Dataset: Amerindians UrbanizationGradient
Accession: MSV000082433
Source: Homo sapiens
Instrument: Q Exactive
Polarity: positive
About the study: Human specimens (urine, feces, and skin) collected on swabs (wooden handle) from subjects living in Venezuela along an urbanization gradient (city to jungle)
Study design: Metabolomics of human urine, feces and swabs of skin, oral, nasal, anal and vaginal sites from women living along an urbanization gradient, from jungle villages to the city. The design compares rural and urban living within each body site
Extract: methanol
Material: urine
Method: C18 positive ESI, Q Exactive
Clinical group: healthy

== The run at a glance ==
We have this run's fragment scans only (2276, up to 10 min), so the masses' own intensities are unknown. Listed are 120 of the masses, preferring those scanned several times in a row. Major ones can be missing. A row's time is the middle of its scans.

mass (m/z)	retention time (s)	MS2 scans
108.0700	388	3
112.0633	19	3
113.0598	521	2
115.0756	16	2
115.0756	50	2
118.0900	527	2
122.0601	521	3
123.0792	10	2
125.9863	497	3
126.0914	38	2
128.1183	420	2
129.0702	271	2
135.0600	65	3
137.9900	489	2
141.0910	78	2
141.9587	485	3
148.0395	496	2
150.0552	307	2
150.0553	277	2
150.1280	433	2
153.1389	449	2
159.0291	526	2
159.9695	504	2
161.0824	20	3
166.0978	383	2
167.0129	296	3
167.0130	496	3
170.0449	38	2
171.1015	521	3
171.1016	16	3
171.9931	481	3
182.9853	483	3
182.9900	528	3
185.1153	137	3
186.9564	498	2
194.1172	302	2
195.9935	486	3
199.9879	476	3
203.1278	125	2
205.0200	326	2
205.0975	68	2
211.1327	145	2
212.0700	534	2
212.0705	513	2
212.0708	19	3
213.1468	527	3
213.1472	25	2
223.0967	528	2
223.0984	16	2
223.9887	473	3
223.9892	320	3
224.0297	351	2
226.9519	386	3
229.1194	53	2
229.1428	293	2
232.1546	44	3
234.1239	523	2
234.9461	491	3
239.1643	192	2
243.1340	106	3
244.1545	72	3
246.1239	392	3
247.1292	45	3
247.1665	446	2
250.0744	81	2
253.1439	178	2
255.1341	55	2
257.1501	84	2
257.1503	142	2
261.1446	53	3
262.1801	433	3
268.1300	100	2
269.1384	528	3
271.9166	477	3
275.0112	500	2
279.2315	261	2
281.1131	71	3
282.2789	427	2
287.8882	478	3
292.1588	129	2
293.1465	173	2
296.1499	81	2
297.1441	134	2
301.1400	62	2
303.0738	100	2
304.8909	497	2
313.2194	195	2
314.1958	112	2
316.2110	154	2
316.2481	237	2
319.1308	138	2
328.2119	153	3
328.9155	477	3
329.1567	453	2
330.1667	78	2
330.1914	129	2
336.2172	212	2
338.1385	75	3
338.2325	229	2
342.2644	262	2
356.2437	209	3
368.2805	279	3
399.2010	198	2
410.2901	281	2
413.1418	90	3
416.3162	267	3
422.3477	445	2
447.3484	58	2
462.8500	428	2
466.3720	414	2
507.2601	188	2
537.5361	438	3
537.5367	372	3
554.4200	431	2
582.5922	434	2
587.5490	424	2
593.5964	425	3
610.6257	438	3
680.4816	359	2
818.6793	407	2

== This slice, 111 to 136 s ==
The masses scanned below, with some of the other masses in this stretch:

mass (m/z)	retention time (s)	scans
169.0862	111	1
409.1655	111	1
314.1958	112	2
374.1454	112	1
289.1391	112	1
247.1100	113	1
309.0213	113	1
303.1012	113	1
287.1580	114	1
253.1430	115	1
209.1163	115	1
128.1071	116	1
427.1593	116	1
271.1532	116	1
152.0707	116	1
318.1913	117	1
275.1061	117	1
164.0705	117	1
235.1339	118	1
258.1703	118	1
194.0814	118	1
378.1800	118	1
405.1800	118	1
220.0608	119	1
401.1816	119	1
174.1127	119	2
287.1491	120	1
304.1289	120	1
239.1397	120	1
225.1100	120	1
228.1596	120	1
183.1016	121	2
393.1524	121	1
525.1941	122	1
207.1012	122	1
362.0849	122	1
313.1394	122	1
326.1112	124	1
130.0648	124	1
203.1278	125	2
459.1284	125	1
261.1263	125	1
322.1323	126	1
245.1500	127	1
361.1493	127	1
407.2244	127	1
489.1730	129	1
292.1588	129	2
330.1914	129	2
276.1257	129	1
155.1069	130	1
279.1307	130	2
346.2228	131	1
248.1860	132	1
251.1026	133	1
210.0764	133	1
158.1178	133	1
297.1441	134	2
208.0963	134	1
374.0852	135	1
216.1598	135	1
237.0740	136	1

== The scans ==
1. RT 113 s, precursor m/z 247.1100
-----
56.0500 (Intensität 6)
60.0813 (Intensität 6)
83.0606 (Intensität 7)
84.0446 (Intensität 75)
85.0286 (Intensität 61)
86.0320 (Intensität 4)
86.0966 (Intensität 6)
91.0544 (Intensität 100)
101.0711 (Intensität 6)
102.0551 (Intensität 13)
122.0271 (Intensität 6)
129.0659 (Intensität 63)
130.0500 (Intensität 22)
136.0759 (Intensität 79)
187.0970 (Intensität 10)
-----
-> Formula candidates: C10H19N2O3S+ 0.59. The first would be C10H18N2O3S as [M+H]+. Assuming C10H19N2O3S+: assigned ions: 136.0759 C8H10NO+, 130.0500 C5H8NO3+, 129.0659 C5H9N2O2+, 122.0271 C3H8NO2S+, 102.0551 C4H8NO2+, 101.0711 C4H9N2O+, 91.0544 C7H7+, 86.0966 C5H12N+, 85.0286 C4H5O2+, 84.0446 C4H6NO+, 83.0606 C4H7N2+, 60.0813 C3H10N+, 56.0500 C3H6N+.

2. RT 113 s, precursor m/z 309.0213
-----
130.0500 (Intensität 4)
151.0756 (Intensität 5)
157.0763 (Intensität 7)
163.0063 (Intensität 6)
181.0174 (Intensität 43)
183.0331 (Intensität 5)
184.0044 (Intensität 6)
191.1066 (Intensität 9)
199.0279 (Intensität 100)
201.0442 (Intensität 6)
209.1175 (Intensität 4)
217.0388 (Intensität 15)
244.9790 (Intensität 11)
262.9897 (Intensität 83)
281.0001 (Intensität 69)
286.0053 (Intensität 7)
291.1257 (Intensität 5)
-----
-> Likely calcium adduct ion: CaC11H13N2O4S+.

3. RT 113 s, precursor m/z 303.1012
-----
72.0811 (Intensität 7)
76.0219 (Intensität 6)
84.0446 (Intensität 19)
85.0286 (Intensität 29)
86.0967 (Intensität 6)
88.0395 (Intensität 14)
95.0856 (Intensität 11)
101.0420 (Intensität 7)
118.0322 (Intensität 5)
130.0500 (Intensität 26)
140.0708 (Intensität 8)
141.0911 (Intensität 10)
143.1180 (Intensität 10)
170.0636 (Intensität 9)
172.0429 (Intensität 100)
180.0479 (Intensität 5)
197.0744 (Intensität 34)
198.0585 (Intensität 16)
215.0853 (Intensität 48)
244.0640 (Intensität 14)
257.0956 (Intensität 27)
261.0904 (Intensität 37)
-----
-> C12H19N2O5S+; most likely C12H18N2O5S as [M+H]+. No structure assigned.
Peak assignments: 72.0811 C4H10N+; 76.0219 C2H6NS+; 84.0446 C4H6NO+; 85.0286 C4H5O2+; 86.0967 C5H12N+; 88.0395 C3H6NO2+; 95.0856 C7H11+; 101.0420 C5H9S+; 118.0322 C4H8NOS+; 130.0500 C5H8NO3+; 140.0708 C7H10NO2+; 141.0911 C8H13O2+; 143.1180 C7H15N2O+; 170.0636 C8H12NOS+; 172.0429 C7H10NO2S+; 180.0479 C9H10NOS+; 197.0744 C9H13N2OS+; 198.0585 C9H12NO2S+; 215.0853 C9H15N2O2S+ (loss of C3H4O3); 244.0640 C10H14NO4S+ (loss of C2H5NO); 257.0956 C11H17N2O3S+ (loss of CH2O2); 261.0904 C10H17N2O4S+ (loss of C2H2O)

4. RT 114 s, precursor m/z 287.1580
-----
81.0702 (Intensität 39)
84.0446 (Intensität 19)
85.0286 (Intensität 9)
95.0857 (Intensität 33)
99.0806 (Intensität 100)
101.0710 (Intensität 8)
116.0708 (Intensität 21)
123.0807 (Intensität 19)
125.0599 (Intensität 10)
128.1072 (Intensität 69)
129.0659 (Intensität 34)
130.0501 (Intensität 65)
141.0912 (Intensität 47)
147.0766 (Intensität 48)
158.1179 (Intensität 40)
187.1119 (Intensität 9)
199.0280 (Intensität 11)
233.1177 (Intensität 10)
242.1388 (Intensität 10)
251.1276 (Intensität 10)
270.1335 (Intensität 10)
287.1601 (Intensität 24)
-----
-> Low-mass fragments fit 158.1179 C8H16NO2+, 147.0766 C5H11N2O3+, 128.1072 C7H14NO+, 116.0708 C5H10NO2+, 101.0710 C4H9N2O+, 99.0806 C6H11O+, 95.0857 C7H11+, 85.0286 C4H5O2+, 84.0446 C4H6NO+, 81.0702 C6H9+. Commonly read as 84.0446 (glutamate or glutamine fragment), though other structures fit.

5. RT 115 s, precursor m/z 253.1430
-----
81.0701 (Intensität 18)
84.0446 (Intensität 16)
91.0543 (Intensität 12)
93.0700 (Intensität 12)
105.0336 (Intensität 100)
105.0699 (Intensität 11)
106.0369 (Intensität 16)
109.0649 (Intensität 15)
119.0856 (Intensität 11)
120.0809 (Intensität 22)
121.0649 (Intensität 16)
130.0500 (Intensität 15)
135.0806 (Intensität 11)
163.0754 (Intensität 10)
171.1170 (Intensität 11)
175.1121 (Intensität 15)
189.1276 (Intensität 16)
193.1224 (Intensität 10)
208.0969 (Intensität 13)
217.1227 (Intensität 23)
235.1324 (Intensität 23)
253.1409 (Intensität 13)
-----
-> Losses from the precursor: H2O to 235.1324, 2 H2O to 217.1227, CH2O2 + H2O to 189.1276. Low-mass fragments fit 135.0806 C9H11O+, 121.0649 C8H9O+, 120.0809 C8H10N+, 119.0856 C9H11+, 109.0649 C7H9O+, 105.0699 C8H9+, 93.0700 C7H9+, 91.0543 C7H7+, 81.0701 C6H9+. Commonly read as 120.0809 (phenylalanine immonium), though other structures fit.

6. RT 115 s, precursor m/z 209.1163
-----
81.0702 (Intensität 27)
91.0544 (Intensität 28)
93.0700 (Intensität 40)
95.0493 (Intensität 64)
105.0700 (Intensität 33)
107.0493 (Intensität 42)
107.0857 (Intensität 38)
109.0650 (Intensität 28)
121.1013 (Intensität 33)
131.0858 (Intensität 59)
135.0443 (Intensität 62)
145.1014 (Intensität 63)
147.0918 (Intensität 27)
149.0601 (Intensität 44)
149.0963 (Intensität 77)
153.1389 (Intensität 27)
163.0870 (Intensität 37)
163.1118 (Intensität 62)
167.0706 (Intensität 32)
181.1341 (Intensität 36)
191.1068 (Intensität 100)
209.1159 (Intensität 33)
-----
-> Losses from the precursor: H2O to 191.1068, CH2O2 to 163.1118, C2H4O2 to 149.0963, CH2O2 + H2O to 145.1014. Low-mass fragments fit 149.0963 C10H13O+, 147.0918 C9H11N2+, 145.1014 C11H13+, 131.0858 C10H11+, 121.1013 C9H13+, 109.0650 C7H9O+, 107.0857 C8H11+, 107.0493 C7H7O+, 105.0700 C8H9+, 95.0493 C6H7O+, 93.0700 C7H9+, 91.0544 C7H7+, 81.0702 C6H9+. Commonly read as 91.0544 (benzyl or tropylium), though other structures fit.

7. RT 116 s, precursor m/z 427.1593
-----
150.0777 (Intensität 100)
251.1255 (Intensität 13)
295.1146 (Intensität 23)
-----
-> [M+H]+ of C16H22N6O8; best candidate, uncertain: CC(O)C(NC(=O)N(C)c1ncnc2c1ncn2C1OC(CO)C(O)C1O)C(=O)O.
Peak assignments: 150.0777 C6H8N5+; 251.1255 C10H15N6O2+
Candidates for C16H22N6O8 [M+H]+, with the chance of each: 51% CC(O)C(NC(=O)N(C)c1ncnc2c1ncn2C1OC(CO)C(O)C1O)C(=O)O; 3% CN(C(=O)NC1OCC(O)C1O)c1ncnc2c1ncn2C1OC(CO)C(O)C1O; 46% other

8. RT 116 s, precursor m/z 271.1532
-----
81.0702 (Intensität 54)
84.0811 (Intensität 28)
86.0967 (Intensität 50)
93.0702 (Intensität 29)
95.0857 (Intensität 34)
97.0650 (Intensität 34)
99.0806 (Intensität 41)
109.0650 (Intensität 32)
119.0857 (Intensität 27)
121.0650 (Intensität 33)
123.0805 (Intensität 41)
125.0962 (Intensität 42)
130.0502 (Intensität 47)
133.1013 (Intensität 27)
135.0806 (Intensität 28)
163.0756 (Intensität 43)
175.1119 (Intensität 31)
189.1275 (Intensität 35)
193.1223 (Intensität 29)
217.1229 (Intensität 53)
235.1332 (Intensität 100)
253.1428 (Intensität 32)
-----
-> Losses from the precursor: H2O to 253.1428, 2 H2O to 235.1332, C6H10O4 to 125.0962. Low-mass fragments fit 135.0806 C9H11O+, 133.1013 C10H13+, 125.0962 C8H13O+, 123.0805 C8H11O+, 121.0650 C8H9O+, 119.0857 C9H11+, 109.0650 C7H9O+, 99.0806 C6H11O+, 97.0650 C6H9O+, 95.0857 C7H11+, 93.0702 C7H9+, 86.0967 C5H12N+, 84.0811 C5H10N+, 81.0702 C6H9+. Commonly read as 86.0967 (leucine or isoleucine immonium), 84.0811 (lysine or pipecolate immonium), though other structures fit.

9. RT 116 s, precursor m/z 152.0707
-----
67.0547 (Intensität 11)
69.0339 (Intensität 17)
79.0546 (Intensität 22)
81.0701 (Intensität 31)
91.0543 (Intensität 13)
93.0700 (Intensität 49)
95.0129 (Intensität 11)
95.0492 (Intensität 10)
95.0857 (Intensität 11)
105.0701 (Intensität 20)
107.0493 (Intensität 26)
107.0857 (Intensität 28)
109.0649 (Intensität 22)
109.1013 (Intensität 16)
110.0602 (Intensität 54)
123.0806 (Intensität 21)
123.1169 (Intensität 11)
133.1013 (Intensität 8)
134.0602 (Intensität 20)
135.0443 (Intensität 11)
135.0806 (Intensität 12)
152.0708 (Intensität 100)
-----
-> [M+H]+ of C8H9NO2; best candidate, uncertain: 1,2,3,6-Tetrahydrophthalimide, O=C1NC(=O)C2CC=CCC12.
Peak assignments: 67.0547 C5H7+ (loss of C3H3NO2); 69.0339 C4H5O+ (loss of C4H5NO); 79.0546 C6H7+ (loss of C2H3NO2); 81.0701 C6H9+ (loss of C2HNO2); 91.0543 C7H7+ (loss of CH3NO2); 93.0700 C7H9+ (loss of CHNO2); 95.0129 C5H3O2+ (loss of C3H7N); 95.0492 C6H7O+ (loss of C2H3NO); 107.0493 C7H7O+ (loss of CH3NO); 109.0649 C7H9O+ (loss of HNCO); 110.0602 C6H8NO+ (loss of C2H2O); 134.0602 C8H8NO+ (loss of H2O); 135.0443 C8H7O2+ (loss of NH3); 152.0708 C8H10NO2+ (precursor)
Candidates for C8H9NO2 [M+H]+, with the chance of each: 53% 1,2,3,6-Tetrahydrophthalimide, O=C1NC(=O)C2CC=CCC12; 47% other

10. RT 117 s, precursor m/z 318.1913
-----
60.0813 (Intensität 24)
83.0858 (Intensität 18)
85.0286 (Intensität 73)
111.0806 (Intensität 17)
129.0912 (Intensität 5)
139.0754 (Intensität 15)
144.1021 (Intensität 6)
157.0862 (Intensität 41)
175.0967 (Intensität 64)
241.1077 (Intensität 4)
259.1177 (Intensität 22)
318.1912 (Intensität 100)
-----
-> A weak lead: CAR 8:1;O2, C15H27NO6, [M+H]+.
Peak assignments: 60.0813 C3H10N+; 83.0858 C6H11+; 85.0286 C4H5O2+; 111.0806 C7H11O+; 129.0912 C7H13O2+; 139.0754 C8H11O2+; 144.1021 C7H14NO2+; 157.0862 C8H13O3+; 175.0967 C8H15O4+; 241.1077 C12H17O5+; 259.1177 C12H19O6+ (loss of C3H9N); 318.1912 C15H28NO6+ (precursor)

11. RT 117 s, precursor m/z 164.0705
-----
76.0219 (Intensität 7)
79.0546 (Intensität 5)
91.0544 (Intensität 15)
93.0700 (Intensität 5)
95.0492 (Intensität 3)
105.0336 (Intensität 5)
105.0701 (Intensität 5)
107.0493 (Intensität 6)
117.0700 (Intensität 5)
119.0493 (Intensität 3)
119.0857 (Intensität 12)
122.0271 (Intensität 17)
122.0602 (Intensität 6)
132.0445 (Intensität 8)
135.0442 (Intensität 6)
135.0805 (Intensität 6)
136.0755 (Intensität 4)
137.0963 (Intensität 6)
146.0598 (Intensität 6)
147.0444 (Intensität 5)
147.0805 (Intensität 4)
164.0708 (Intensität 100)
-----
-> Best ion formula, uncertain: C9H10NO2+.
Peak assignments: 79.0546 C6H7+ (loss of C3H3NO2); 91.0544 C7H7+ (loss of C2H3NO2); 93.0700 C7H9+ (loss of C2HNO2); 95.0492 C6H7O+ (loss of C3H3NO); 105.0336 C7H5O+ (loss of C2H5NO); 105.0701 C8H9+ (loss of CHNO2); 107.0493 C7H7O+ (loss of C2H3NO); 119.0493 C8H7O+ (loss of CH3NO); 122.0602 C7H8NO+ (loss of C2H2O); 132.0445 C8H6NO+ (loss of CH4O); 135.0442 C8H7O2+ (loss of CH3N); 136.0755 C8H10NO+ (loss of CO); 146.0598 C9H8NO+ (loss of H2O); 147.0444 C9H7O2+ (loss of NH3); 164.0708 C9H10NO2+ (precursor)

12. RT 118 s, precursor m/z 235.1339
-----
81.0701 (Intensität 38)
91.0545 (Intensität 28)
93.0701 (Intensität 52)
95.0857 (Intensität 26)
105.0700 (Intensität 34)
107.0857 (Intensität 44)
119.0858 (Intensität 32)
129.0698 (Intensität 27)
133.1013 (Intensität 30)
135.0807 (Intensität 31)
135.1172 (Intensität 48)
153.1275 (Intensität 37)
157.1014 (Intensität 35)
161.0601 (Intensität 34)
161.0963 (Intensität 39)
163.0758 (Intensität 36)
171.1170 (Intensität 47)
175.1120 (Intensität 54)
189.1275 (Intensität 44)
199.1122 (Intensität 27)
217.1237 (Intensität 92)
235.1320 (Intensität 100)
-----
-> Losses from the precursor: H2O to 217.1237, CH2O2 to 189.1275, C2H4O2 to 175.1120, CH2O2 + H2O to 171.1170. Low-mass fragments fit 171.1170 C13H15+, 157.1014 C12H13+, 153.1275 C10H17O+, 135.1172 C10H15+, 135.0807 C9H11O+, 133.1013 C10H13+, 129.0698 C10H9+, 119.0858 C9H11+, 107.0857 C8H11+, 105.0700 C8H9+, 95.0857 C7H11+, 93.0701 C7H9+, 91.0545 C7H7+, 81.0701 C6H9+. Commonly read as 91.0545 (benzyl or tropylium), though other structures fit.

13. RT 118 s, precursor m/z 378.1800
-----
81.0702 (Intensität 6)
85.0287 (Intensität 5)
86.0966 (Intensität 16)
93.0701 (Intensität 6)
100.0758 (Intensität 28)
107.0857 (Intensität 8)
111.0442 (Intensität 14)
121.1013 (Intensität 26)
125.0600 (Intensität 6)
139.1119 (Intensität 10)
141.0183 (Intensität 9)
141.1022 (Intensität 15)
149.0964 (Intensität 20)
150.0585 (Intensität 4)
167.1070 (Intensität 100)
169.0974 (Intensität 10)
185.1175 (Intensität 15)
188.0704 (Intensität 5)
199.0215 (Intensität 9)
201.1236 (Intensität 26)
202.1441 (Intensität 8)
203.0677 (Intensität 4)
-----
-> Low-mass fragments fit 169.0974 C8H13N2O2+, 149.0964 C10H13O+, 139.1119 C9H15O+, 125.0600 C7H9O2+, 121.1013 C9H13+, 111.0442 C6H7O2+, 107.0857 C8H11+, 100.0758 C5H10NO+, 93.0701 C7H9+, 86.0966 C5H12N+, 85.0287 C4H5O2+, 81.0702 C6H9+. Commonly read as 86.0966 (leucine or isoleucine immonium), though other structures fit.

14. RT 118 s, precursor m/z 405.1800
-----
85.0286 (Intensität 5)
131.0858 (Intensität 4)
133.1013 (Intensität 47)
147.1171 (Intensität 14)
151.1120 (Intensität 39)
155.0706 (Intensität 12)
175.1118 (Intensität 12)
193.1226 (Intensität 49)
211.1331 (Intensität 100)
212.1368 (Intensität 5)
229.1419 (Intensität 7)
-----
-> Low-mass fragments fit 155.0706 C8H11O3+, 151.1120 C10H15O+, 147.1171 C11H15+, 133.1013 C10H13+. Formula candidates: C16H29N4O6S+ 0.09.

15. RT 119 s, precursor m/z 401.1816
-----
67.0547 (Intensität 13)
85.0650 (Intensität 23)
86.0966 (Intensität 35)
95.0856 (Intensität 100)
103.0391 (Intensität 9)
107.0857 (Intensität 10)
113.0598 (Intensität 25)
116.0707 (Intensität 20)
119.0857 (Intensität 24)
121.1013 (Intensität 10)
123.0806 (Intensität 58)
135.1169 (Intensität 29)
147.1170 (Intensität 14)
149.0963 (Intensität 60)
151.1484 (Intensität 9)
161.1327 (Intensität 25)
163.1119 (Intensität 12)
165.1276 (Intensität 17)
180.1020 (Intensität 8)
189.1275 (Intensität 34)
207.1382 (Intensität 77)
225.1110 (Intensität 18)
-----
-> Low-mass fragments fit 165.1276 C11H17O+, 163.1119 C11H15O+, 161.1327 C12H17+, 151.1484 C11H19+, 149.0963 C10H13O+, 147.1170 C11H15+, 135.1169 C10H15+, 123.0806 C8H11O+, 121.1013 C9H13+, 119.0857 C9H11+, 116.0707 C5H10NO2+, 113.0598 C6H9O2+, 107.0857 C8H11+, 103.0391 C4H7O3+, 95.0856 C7H11+, 86.0966 C5H12N+, 85.0650 C5H9O+, 67.0547 C5H7+. Commonly read as 86.0966 (leucine or isoleucine immonium), though other structures fit. Formula candidates: C20H25N4O5+ 0.27.

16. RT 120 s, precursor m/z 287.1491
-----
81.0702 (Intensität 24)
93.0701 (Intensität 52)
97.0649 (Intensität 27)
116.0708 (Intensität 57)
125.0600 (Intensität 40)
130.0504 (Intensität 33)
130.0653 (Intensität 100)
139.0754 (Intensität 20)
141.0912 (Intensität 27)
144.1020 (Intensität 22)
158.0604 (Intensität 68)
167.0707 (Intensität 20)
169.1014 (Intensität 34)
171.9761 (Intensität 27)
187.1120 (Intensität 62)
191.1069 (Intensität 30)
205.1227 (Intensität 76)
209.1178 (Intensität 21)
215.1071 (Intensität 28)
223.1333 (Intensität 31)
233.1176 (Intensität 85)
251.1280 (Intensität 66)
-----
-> Losses from the precursor: 2 H2O to 251.1280, 3 H2O to 233.1176, CH2O2 + H2O to 223.1333, C6H10O4 to 141.0912. Low-mass fragments fit 144.1020 C7H14NO2+, 141.0912 C8H13O2+, 130.0653 C9H8N+, 125.0600 C7H9O2+, 116.0708 C5H10NO2+, 97.0649 C6H9O+, 93.0701 C7H9+, 81.0702 C6H9+. Commonly read as 130.0653 (indole methylene), though other structures fit.

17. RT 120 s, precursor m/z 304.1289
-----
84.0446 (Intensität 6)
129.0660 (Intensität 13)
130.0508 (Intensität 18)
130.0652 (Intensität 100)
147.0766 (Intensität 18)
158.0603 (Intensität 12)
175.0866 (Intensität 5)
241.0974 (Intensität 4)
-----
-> [M+H]+ of C15H17N3O4, probably indol-3-ylacetylglutamine, NC(=O)CCC(NC(=O)Cc1c[nH]c2ccccc12)C(=O)O. Likely class: Carboxylic acids and derivatives.
Peak assignments: 84.0446 C4H6NO+; 129.0660 C5H9N2O2+; 130.0508 C5H8NO3+ (*C(CCC(N)=O)C(=O)O); 130.0652 C9H8N+ indolylmethyl (quinolinium); 147.0766 C5H11N2O3+ (*NC(CCC(N)=O)C(=O)O); 158.0603 C10H8NO+ (*C(=O)Cc1c[nH]c2ccccc12); 175.0866 C10H11N2O+ (*NC(=O)Cc1c[nH]c2ccccc12); 241.0974 C14H13N2O2+ (loss of CH5NO2)
Candidates for C15H17N3O4 [M+H]+, with the chance of each: 72% indol-3-ylacetylglutamine, NC(=O)CCC(NC(=O)Cc1c[nH]c2ccccc12)C(=O)O; 28% other

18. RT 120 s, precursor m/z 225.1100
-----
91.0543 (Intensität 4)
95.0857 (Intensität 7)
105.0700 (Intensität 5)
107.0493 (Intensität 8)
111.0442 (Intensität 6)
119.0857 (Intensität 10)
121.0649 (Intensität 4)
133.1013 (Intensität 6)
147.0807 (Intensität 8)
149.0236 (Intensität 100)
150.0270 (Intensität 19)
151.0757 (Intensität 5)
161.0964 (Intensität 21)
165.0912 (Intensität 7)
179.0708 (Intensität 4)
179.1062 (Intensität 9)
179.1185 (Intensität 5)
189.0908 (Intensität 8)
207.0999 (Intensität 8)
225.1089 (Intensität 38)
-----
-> Composition C10H18NaO4+; not identified further. This ion alone may not settle the call. Much of the strong signal is not assigned to this ion.

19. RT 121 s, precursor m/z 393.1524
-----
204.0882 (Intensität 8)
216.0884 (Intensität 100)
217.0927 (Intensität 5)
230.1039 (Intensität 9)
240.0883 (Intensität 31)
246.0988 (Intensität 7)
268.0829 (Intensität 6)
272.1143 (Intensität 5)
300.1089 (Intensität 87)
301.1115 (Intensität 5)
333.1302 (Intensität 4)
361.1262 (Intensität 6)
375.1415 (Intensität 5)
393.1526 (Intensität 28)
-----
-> [M+H]+ of C16H20N6O6; best candidate, uncertain: COC(=O)NC(C(=O)OC)C(O)Cc1c(C)nc2n(C)c3nc[nH]c3c(=O)n12. Likely class: Carboxylic acids and derivatives.
Peak assignments: 204.0882 C9H10N5O+; 216.0884 C10H10N5O+; 230.1039 C11H12N5O+; 240.0883 C12H10N5O+; 300.1089 C14H14N5O3+ (loss of C2H7NO3); 333.1302 C14H17N6O4+ (loss of C2H4O2); 361.1262 C15H17N6O5+ (loss of CH4O); 375.1415 C16H19N6O5+ (loss of H2O); 393.1526 C16H21N6O6+ (precursor)
Candidates for C16H20N6O6 [M+H]+, with the chance of each: 67% COC(=O)NC(C(=O)OC)C(O)Cc1c(C)nc2n(C)c3nc[nH]c3c(=O)n12; 3% COC(=O)NC(CC(O)c1c(C)nc2n(C)c3nc[nH]c3c(=O)n12)C(=O)OC (in silico); 30% other

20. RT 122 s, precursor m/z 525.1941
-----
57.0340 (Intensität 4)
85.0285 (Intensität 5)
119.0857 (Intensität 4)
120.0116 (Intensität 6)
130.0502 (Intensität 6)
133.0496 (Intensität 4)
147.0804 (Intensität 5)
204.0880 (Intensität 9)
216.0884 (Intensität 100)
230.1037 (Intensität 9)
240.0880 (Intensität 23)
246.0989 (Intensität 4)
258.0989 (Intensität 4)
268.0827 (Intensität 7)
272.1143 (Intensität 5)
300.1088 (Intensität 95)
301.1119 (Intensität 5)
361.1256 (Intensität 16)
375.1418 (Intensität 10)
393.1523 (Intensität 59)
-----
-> [M+H]+ of C21H28N6O10; best candidate, uncertain: COC(=O)NC(C(=O)OC)C(O)Cc1c(C)nc2n(C)c3c(ncn3C3OC(CO)C(O)C3O)c(=O)n12. Likely class: Purine nucleosides.
Peak assignments: 57.0340 C3H5O+; 85.0285 C4H5O2+; 119.0857 C9H11+; 130.0502 C5H8NO3+; 133.0496 C5H9O4+; 147.0804 C10H11O+; 204.0880 C9H10N5O+; 216.0884 C10H10N5O+; 246.0989 C11H12N5O2+; 393.1523 C16H21N6O6+
Candidates for C21H28N6O10 [M+H]+, with the chance of each: 58% COC(=O)NC(C(=O)OC)C(O)Cc1c(C)nc2n(C)c3c(ncn3C3OC(CO)C(O)C3O)c(=O)n12; 42% other

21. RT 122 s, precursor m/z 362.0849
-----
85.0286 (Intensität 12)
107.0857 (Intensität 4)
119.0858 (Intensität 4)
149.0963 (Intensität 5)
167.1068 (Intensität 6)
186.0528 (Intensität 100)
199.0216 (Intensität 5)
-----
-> C15H17NNaO8+; most likely C15H17NO8 as [M+Na]+. No structure assigned. Likely class: Organooxygen compounds.
Peak assignments: 85.0286 C4H5O2+; 107.0857 C8H11+; 119.0858 C9H11+; 149.0963 C10H13O+; 167.1068 C10H15O2+; 186.0528 C9H9NNaO2+; 199.0216 C6H8NaO6+

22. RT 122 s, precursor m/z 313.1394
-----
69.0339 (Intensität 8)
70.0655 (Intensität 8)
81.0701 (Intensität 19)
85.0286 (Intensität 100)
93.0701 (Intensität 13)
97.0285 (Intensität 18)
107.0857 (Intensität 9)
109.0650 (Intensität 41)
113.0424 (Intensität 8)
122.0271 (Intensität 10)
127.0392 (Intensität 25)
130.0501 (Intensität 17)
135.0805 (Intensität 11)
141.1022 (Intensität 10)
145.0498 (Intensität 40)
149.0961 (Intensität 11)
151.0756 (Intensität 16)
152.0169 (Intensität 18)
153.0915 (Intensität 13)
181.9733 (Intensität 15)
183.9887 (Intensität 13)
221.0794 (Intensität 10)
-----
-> Best ion formula, uncertain: C14H21N2O6+.
Peak assignments: 69.0339 C4H5O+; 70.0655 C4H8N+; 81.0701 C6H9+; 85.0286 C4H5O2+; 93.0701 C7H9+; 97.0285 C5H5O2+; 107.0857 C8H11+; 109.0650 C7H9O+; 127.0392 C6H7O3+; 130.0501 C5H8NO3+; 135.0805 C9H11O+; 141.1022 C7H13N2O+; 145.0498 C6H9O4+; 149.0961 C10H13O+; 151.0756 C9H11O2+; 153.0915 C9H13O2+

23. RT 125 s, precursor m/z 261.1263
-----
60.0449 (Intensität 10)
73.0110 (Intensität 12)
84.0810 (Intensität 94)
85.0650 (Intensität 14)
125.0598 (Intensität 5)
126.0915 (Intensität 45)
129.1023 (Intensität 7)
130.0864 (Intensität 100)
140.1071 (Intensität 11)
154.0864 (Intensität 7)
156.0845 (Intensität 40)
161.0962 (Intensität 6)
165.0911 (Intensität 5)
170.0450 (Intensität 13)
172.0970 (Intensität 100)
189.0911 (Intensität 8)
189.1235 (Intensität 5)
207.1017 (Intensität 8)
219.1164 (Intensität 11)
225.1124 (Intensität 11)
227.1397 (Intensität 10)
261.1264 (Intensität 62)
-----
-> Best ion formula, uncertain: C11H21N2O3S+. Likely class: Carboxylic acids and derivatives.
Peak assignments: 60.0449 C2H6NO+; 73.0110 C3H5S+; 84.0810 C5H10N+; 85.0650 C5H9O+; 125.0598 C7H9O2+; 126.0915 C7H12NO+; 129.1023 C6H13N2O+; 130.0864 C6H12NO2+; 140.1071 C8H14NO+; 154.0864 C8H12NO2+; 156.0845 C8H14NS+; 161.0962 C11H13O+; 165.0911 C10H13O2+; 172.0970 C8H14NO3+ (loss of C3H7NS); 189.1235 C8H17N2O3+ (loss of C3H4S); 219.1164 C9H19N2O2S+ (loss of C2H2O); 227.1397 C11H19N2O3+ (loss of H2S); 261.1264 C11H21N2O3S+ (precursor)

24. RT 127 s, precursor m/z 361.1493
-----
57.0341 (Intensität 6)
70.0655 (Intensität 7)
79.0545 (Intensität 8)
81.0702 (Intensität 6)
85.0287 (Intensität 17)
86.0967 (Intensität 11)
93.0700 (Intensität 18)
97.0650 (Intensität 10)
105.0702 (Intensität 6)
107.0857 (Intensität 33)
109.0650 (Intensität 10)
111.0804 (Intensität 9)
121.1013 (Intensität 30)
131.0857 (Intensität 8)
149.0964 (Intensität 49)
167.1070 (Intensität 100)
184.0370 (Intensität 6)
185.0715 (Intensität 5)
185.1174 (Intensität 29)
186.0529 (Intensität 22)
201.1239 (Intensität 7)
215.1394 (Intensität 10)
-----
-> Losses from the precursor: C6H8O6 to 185.1174. Low-mass fragments fit 149.0964 C10H13O+, 131.0857 C10H11+, 121.1013 C9H13+, 109.0650 C7H9O+, 107.0857 C8H11+, 105.0702 C8H9+, 97.0650 C6H9O+, 93.0700 C7H9+, 86.0967 C5H12N+, 85.0287 C4H5O2+, 81.0702 C6H9+, 79.0545 C6H7+, 70.0655 C4H8N+, 57.0341 C3H5O+.

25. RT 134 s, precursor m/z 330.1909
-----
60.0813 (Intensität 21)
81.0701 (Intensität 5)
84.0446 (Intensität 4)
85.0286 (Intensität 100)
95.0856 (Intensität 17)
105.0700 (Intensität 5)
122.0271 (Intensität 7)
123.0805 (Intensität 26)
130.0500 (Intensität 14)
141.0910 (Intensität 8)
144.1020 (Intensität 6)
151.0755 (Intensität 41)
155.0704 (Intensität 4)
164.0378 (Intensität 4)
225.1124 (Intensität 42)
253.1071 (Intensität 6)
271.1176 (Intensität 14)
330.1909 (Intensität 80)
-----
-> Fragments are those of a acylcarnitine. Mass fits CAR 9:2;O2, C16H27NO6, as [M+H]+. Only the carbons, unsaturation and extra oxygens of the chain are known.
Peak assignments: 60.0813 C3H10N+; 81.0701 C6H9+; 84.0446 C4H6NO+; 85.0286 C4H5O2+; 95.0856 C7H11+; 105.0700 C8H9+; 123.0805 C8H11O+; 130.0500 C5H8NO3+; 141.0910 C8H13O2+; 144.1020 C7H14NO2+; 151.0755 C9H11O2+; 155.0704 C8H11O3+; 225.1124 C12H17O4+; 253.1071 C13H17O5+; 271.1176 C13H19O6+ (loss of C3H9N); 330.1909 C16H28NO6+ (precursor)

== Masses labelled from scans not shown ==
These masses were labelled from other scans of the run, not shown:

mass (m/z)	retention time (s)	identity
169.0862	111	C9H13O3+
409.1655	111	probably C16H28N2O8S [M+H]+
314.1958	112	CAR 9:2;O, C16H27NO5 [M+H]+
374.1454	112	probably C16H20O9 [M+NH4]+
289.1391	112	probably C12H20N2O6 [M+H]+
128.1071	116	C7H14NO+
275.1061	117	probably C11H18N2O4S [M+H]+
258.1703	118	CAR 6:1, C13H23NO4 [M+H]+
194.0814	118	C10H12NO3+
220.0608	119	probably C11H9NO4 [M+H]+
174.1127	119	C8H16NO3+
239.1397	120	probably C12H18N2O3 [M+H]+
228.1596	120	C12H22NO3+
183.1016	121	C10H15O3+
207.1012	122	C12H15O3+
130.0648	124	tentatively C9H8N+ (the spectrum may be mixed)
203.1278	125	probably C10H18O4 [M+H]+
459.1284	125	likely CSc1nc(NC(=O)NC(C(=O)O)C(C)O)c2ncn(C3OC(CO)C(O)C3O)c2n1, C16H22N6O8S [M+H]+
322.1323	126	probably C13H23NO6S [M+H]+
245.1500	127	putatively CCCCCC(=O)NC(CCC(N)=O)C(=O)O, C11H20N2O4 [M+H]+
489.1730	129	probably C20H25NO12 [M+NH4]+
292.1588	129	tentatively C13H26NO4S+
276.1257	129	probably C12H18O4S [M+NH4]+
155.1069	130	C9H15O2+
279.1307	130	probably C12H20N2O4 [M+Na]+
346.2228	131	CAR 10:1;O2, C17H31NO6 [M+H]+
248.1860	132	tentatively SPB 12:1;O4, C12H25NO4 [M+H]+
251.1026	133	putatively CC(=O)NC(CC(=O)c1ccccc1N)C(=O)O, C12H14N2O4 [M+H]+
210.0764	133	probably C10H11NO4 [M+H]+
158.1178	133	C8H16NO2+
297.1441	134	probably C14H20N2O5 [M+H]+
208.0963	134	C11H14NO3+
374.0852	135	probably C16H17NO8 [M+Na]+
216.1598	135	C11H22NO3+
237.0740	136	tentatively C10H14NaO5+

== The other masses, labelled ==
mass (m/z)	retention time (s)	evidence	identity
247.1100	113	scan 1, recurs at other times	unknown (perhaps background, or a peak's tail)
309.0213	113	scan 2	probably a calcium adduct ion
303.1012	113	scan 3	probably C12H18N2O5S [M+H]+
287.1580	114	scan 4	unknown
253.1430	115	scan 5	unknown
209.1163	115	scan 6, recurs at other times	unknown (perhaps background, or a peak's tail)
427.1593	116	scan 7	tentatively CC(O)C(NC(=O)N(C)c1ncnc2c1ncn2C1OC(CO)C(O)C1O)C(=O)O, C16H22N6O8 [M+H]+
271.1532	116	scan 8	unknown
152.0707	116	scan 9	tentatively 1,2,3,6-Tetrahydrophthalimide, C8H9NO2 [M+H]+, usually a lab contaminant
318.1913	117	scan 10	tentatively CAR 8:1;O2, C15H27NO6 [M+H]+
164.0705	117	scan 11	tentatively C9H10NO2+
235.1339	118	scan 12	unknown
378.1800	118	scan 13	unknown
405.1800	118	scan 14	unknown
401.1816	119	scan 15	unknown
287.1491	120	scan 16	unknown
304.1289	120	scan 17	likely indol-3-ylacetylglutamine, C15H17N3O4 [M+H]+
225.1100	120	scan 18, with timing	probably [M+Na]+ of the molecule that gives 203.1278 (C10H18O4)
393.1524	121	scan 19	tentatively COC(=O)NC(C(=O)OC)C(O)Cc1c(C)nc2n(C)c3nc[nH]c3c(=O)n12, C16H20N6O6 [M+H]+
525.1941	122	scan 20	tentatively COC(=O)NC(C(=O)OC)C(O)Cc1c(C)nc2n(C)c3c(ncn3C3OC(CO)C(O)C3O)c(=O)n12, C21H28N6O10 [M+H]+
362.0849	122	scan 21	probably C15H17NO8 [M+Na]+
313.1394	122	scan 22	tentatively C14H21N2O6+
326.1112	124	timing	probably [M+Na]+ of the molecule that gives 304.1289 (likely indol-3-ylacetylglutamine)
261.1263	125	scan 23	tentatively C11H21N2O3S+
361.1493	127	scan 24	unknown
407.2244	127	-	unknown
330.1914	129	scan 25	CAR 9:2;O2, C16H27NO6 [M+H]+

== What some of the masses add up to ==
- At 120 s, 2 masses probably come from one molecule, likely indol-3-ylacetylglutamine (C15H17N3O4): 304.1289 [M+H]+ and 326.1112 [M+Na]+.
- At 125 s, 2 masses probably come from one molecule, C10H18O4: 203.1278 [M+H]+ and 225.1100 [M+Na]+.